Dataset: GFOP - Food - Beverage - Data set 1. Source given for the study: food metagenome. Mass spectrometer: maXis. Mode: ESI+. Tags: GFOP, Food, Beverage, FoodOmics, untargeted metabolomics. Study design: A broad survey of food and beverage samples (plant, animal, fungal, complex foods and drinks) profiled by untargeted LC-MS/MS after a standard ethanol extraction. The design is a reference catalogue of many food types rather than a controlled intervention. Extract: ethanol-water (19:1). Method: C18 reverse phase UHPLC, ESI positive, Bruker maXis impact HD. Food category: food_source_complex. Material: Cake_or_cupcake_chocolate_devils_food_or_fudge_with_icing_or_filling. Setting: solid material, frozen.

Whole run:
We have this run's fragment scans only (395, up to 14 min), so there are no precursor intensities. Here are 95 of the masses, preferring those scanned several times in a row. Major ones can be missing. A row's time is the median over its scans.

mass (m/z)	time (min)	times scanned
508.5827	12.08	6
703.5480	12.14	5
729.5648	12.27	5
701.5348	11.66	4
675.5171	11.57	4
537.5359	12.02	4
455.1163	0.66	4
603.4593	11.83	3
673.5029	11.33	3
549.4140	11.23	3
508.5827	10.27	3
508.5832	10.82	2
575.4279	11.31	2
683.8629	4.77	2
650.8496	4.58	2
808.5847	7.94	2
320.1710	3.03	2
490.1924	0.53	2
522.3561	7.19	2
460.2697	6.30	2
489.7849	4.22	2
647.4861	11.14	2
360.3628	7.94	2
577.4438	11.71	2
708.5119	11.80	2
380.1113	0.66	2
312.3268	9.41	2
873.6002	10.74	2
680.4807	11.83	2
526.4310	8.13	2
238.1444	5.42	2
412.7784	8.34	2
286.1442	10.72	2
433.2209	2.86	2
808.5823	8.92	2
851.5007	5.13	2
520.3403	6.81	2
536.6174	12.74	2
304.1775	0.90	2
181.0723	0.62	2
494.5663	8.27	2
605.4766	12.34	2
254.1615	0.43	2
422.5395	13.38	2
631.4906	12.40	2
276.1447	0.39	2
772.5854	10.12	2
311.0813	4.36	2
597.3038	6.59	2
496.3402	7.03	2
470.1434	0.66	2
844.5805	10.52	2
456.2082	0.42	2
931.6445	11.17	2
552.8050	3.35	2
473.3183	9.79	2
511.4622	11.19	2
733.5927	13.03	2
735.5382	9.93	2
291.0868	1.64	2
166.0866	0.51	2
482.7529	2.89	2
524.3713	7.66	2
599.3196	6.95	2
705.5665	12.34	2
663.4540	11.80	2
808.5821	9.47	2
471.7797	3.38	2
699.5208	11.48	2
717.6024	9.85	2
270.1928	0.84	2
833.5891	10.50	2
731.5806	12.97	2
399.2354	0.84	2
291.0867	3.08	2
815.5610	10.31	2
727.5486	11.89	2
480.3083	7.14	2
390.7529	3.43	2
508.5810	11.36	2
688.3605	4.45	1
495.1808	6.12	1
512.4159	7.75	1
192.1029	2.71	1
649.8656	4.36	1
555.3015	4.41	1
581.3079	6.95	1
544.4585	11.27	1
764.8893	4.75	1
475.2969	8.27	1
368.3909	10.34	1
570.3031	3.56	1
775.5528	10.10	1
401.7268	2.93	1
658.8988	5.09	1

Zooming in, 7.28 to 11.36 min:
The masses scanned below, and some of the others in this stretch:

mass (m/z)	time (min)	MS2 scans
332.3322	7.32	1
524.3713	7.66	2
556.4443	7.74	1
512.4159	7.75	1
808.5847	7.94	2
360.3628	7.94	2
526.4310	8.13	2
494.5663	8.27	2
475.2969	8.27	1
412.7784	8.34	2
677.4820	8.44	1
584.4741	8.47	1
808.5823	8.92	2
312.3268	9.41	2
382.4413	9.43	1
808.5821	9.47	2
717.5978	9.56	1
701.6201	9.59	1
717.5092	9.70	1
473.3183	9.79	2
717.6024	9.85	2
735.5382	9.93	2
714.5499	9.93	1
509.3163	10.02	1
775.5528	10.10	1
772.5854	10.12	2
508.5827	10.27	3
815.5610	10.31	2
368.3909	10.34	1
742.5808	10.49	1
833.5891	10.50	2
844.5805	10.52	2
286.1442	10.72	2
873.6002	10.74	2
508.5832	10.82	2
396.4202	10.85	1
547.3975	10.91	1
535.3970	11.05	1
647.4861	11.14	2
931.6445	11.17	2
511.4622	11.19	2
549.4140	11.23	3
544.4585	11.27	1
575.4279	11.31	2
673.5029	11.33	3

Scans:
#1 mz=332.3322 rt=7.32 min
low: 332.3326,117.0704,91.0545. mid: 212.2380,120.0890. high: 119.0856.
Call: Composition C23H42N+; not identified further. (p = 1.00).
Peak formulas, by exact mass:
- 91.0545 C7H7+
- 117.0704 C9H9+
- 119.0856 C9H11+
- 212.2380 C14H30N+
- 332.3326 C23H42N+ precursor

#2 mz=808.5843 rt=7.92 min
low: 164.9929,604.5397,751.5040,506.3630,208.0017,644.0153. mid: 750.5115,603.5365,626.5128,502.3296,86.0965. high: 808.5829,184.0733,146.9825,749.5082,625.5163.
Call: Tentative composition C44H84NNaO8P+. Another ion of the same compound would help confirm this. (p = 0.54).
Peak formulas, by exact mass:
- 86.0965 C5H12N+
- 146.9825 C2H5NaO4P+
- 164.9929 C2H7NaO5P+
- 506.3630 C26H53NO6P+
- 749.5082 C41H75NaO8P+ loss of C3H9N
- 808.5829 C44H84NNaO8P+ precursor

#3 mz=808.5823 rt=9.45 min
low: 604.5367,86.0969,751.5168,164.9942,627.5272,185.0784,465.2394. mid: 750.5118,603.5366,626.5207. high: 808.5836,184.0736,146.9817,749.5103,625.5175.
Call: Formula only (level 4): C44H84NO8P, [M+Na]+.
Peak formulas, by exact mass:
- 86.0969 C5H12N+
- 146.9817 C2H5NaO4P+
- 465.2394 C23H39NaO6P+
- 603.5366 C39H71O4+
- 749.5103 C41H75NaO8P+ loss of C3H9N
- 808.5836 C44H84NNaO8P+ precursor

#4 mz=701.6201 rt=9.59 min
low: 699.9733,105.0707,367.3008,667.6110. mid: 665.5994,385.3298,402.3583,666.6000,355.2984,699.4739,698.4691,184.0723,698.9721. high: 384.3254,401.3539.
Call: Tentative composition C44H81N2O4+. (p = 0.67). Likely class: Fatty Acyls.
Chance of each structure for C44H80N2O4 [M+H]+:
- CCCCCCC(O)CCCCCCCCCCC(=O)NCc1cccc(CNC(=O)CCCCCCCCCCC(O)CCCCCC)c1 (0.28)
- CCCCCCC(O)CCCCCCCCCCC(=O)NCc1ccc(CNC(=O)CCCCCCCCCCC(O)CCCCCC)cc1 (0.17)
- CCCCCCCC(O)CCCCCCCCCC(=O)NCc1cccc(CNC(=O)CCCCCCCCCC(O)CCCCCCC)c1 (0.03)
- other (0.52)
Peak formulas, by exact mass:
- 105.0707 C8H9+
- 367.3008 C26H39O+
- 384.3254 C26H42NO+
- 401.3539 C26H45N2O+
- 665.5994 C44H77N2O2+ loss of 2 H2O

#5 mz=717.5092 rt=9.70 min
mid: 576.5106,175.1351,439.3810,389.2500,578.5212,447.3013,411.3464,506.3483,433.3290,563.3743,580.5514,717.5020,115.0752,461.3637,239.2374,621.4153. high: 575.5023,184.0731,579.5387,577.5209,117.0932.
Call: Candidate ion formulas, none certain: C38H73N2O8S+ 0.10.

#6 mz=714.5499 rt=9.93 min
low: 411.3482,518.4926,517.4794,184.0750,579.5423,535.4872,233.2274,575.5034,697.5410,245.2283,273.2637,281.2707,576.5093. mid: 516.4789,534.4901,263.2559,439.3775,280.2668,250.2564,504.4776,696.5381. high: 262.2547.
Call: Tentatively the lipid HexCer 34:2;O3 (C40H75NO9, [M+H]+). (p = 0.51).
Peak formulas, by exact mass:
- 233.2274 C17H29+
- 262.2547 C18H32N+
- 411.3482 C25H47O4+
- 439.3775 C27H51O4+
- 504.4776 C33H62NO2+
- 516.4789 C34H62NO2+
- 518.4926 C34H64NO2+
- 534.4901 C34H64NO3+
- 535.4872 C38H63O+
- 575.5034 C37H67O4+

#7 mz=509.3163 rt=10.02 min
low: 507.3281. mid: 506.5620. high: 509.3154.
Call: Tentative composition C30H47NaO3P+. Another ion of the same compound would help confirm this.

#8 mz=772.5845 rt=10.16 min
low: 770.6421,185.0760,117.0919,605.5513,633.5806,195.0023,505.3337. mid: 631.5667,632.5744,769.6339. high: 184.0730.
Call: Composition C43H83NO8P+; not identified further. (p = 0.98).
Peak formulas, by exact mass:
- 117.0919 C6H13O2+
- 184.0730 C5H15NO4P+
- 605.5513 C39H73O4+
- 631.5667 C41H75O4+
- 632.5744 C37H79NO4P+

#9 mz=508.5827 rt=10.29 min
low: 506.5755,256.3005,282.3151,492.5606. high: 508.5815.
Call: Tentative composition C35H74N+.

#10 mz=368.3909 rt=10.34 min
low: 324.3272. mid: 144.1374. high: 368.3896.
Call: Composition C24H50NO+; not identified further. A better scan would help confirm this.

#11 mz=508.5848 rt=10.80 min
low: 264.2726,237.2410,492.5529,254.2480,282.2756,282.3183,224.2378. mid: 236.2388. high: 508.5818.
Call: Tentative composition C35H74N+. A better scan would help confirm this.

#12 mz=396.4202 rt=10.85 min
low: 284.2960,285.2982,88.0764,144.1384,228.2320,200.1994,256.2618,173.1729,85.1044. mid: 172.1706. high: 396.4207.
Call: Tentatively N-octyloctadecanamide, CCCCCCCCCCCCCCCCCC(=O)NCCCCCCCC or a related isomer (C26H53NO, [M+H]+). (p = 0.52).
Chance of each structure for C26H53NO [M+H]+:
- N-octyloctadecanamide, CCCCCCCCCCCCCCCCCC(=O)NCCCCCCCC (0.13)
- N-hexadecyldecanamide, CCCCCCCCCCCCCCCCNC(=O)CCCCCCCCC (0.12)
- 16-methyl-N-octylheptadecanamide, CCCCCCCCNC(=O)CCCCCCCCCCCCCCC(C)C (0.07)
- N,N-dioctyldecanamide, CCCCCCCCCC(=O)N(CCCCCCCC)CCCCCCCC (0.04)
- other (0.64)
Peak formulas, by exact mass:
- 88.0764 C4H10NO+
- 144.1384 C8H18NO+
- 172.1706 C10H22NO+
- 228.2320 C14H30NO+
- 284.2960 C18H38NO+
- 396.4207 C26H54NO+ precursor

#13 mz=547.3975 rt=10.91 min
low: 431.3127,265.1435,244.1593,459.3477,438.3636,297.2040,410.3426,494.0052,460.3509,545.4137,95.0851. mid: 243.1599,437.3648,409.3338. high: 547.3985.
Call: Tentative composition C31H56NaO6+.
Peak formulas, by exact mass:
- 95.0851 C7H11+
- 243.1599 C13H23O4+
- 265.1435 C15H21O4+
- 297.2040 C15H30NaO4+
- 409.3338 C25H45O4+
- 431.3127 C25H44NaO4+
- 437.3648 C27H49O4+
- 459.3477 C29H47O4+
- 547.3985 C31H56NaO6+ precursor

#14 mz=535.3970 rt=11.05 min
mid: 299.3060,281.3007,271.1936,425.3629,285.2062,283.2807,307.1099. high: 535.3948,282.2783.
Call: Candidate ion formulas, none certain: C27H55N2O8+ 0.12.

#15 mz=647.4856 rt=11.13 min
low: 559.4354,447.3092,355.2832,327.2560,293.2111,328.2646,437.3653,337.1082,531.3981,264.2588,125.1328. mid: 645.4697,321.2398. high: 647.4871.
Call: Tentative composition C37H68NaO7+. (p = 0.59).
Peak formulas, by exact mass:
- 125.1328 C9H17+
- 293.2111 C18H29O3+
- 321.2398 C18H34NaO3+
- 355.2832 C19H40NaO4+
- 437.3653 C27H49O4+
- 447.3092 C25H44NaO5+
- 647.4871 C37H68NaO7+ precursor

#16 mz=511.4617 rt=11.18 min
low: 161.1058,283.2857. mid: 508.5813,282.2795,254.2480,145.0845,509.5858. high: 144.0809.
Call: [M+H]+ of C34H58N2O; probably tryptamine-C24:0, CCCCCCCCCCCCCCCCCCCCCCCC(=O)NCCc1c[nH]c2ccccc12 or a near isomer. (p = 0.72).
Peak formulas, by exact mass:
- 144.0809 C10H10N+
- 254.2480 C16H32NO+
- 282.2795 C18H36NO+

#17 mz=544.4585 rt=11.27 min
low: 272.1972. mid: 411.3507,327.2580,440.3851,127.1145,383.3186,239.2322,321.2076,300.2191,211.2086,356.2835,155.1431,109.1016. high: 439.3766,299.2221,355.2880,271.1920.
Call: Composition C31H62NO6+; not identified further. Another ion of the same compound would help confirm this.

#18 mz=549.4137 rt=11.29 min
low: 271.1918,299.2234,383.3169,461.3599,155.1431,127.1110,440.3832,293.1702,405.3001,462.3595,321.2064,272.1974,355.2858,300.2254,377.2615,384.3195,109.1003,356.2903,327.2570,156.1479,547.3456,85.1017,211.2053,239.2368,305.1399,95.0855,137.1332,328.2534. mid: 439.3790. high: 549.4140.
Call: Likely formula C31H58O6 ([M+Na]+, ion C31H58NaO6+). A better scan would help confirm this. (p = 0.93).
Peak formulas, by exact mass:
- 85.1017 C6H13+
- 95.0855 C7H11+
- 137.1332 C10H17+
- 155.1431 C10H19O+
- 211.2053 C14H27O+
- 239.2368 C16H31O+
- 271.1918 C15H27O4+
- 299.2234 C17H31O4+
- 355.2858 C21H39O4+
- 383.3169 C23H43O4+
- 405.3001 C23H42NaO4+
- 439.3790 C27H51O4+
- 461.3599 C27H50NaO4+ loss of C4H8O2
- 549.4140 C31H58NaO6+ precursor

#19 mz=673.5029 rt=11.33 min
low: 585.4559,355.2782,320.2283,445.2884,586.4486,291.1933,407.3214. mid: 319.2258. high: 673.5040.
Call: Tentative composition C39H70NaO7+. A better scan would help confirm this.

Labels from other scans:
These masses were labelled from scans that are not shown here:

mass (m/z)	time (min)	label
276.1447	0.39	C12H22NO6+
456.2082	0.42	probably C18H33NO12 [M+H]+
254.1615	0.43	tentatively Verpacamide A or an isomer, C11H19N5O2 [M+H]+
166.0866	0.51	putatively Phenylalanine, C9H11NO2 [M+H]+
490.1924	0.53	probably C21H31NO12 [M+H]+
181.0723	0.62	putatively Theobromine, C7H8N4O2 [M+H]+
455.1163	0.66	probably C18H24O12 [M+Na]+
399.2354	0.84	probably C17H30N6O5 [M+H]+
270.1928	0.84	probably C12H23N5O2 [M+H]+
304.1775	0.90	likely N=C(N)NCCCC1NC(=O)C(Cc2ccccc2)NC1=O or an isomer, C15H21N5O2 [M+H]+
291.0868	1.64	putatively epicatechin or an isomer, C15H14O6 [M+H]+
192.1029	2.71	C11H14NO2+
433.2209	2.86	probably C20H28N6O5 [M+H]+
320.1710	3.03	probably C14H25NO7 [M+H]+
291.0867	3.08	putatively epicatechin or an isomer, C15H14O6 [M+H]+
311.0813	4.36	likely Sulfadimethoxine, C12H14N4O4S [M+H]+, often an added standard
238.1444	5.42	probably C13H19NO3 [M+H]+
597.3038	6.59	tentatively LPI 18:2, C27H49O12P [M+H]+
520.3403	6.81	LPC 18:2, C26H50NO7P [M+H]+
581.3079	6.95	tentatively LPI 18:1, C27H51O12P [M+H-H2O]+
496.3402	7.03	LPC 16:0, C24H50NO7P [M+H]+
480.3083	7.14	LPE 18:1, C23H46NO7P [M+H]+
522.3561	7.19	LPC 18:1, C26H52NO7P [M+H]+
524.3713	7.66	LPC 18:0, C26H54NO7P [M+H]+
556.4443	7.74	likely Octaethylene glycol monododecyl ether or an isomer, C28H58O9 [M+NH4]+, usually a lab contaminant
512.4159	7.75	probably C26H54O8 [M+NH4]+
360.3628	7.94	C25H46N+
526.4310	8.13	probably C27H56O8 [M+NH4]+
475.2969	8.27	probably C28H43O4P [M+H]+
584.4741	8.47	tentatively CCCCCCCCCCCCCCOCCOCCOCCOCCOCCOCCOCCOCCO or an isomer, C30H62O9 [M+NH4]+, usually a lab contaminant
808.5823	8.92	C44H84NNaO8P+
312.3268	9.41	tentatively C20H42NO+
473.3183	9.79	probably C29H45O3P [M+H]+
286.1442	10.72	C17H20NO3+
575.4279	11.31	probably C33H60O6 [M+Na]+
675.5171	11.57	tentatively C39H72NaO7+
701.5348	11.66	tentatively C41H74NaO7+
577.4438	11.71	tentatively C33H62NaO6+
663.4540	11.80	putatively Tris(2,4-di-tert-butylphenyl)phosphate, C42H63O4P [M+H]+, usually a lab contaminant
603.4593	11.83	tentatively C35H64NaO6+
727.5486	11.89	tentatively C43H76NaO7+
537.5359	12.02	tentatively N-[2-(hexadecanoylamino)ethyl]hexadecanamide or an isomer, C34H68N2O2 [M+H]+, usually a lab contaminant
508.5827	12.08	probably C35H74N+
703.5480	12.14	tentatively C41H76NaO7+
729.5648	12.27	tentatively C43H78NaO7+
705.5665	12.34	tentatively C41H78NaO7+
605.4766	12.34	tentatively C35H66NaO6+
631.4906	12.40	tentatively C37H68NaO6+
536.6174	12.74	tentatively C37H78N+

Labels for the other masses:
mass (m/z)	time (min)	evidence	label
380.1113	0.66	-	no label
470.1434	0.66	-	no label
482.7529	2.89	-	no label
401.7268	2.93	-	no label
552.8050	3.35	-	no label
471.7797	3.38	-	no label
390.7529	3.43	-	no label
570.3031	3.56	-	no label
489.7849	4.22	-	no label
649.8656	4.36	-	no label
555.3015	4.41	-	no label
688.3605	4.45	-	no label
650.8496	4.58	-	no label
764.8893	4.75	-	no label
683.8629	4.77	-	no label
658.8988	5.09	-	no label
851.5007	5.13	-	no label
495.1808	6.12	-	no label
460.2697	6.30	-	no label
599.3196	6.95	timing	probably [M+H]+ of the molecule that gives 581.3079 (tentatively LPI 18:1)
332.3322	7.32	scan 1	C23H42N+
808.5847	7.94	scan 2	tentatively C44H84NNaO8P+
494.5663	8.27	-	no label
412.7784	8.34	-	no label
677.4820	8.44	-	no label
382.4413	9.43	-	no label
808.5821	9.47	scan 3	probably C44H84NO8P [M+Na]+
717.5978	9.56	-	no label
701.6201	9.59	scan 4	tentatively C44H81N2O4+
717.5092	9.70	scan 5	no label
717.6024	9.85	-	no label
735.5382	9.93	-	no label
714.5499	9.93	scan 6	tentatively HexCer 34:2;O3, C40H75NO9 [M+H]+
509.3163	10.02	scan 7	tentatively C30H47NaO3P+
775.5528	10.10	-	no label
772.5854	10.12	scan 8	C43H83NO8P+
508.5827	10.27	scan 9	tentatively C35H74N+
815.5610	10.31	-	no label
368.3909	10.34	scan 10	probably C24H50NO+
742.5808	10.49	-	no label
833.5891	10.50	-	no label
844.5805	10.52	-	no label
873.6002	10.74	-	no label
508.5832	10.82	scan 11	tentatively C35H74N+
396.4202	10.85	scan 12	tentatively N-octyloctadecanamide or an isomer, C26H53NO [M+H]+, usually a lab contaminant
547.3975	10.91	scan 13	tentatively C31H56NaO6+
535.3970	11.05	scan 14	no label
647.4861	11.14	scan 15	tentatively C37H68NaO7+
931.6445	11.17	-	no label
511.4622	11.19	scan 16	likely tryptamine-C24:0 or an isomer, C34H58N2O [M+H]+
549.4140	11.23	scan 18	probably C31H58O6 [M+Na]+
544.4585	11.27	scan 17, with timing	probably [M+NH4]+ of the molecule that gives 549.4140 (C31H58O6)
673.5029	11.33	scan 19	tentatively C39H70NaO7+
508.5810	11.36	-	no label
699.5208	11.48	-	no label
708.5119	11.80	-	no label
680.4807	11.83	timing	probably [M+NH4]+ of the molecule that gives 663.4540 (putatively Tris(2,4-di-tert-butylphenyl)phosphate), usually a lab contaminant
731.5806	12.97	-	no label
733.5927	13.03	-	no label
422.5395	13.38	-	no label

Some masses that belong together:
- At 6.95 min, 2 masses probably come from one molecule, tentatively LPI 18:1 (C27H51O12P): 581.3079 [M+H-H2O]+ and 599.3196 [M+H]+.
- At 11.23 min, 2 masses probably come from one molecule, C31H58O6: 549.4140 [M+Na]+ and 544.4585 [M+NH4]+.
- At 11.80 min, 2 masses probably come from one molecule, putatively Tris(2,4-di-tert-butylphenyl)phosphate (C42H63O4P), usually a lab contaminant: 663.4540 [M+H]+ and 680.4807 [M+NH4]+.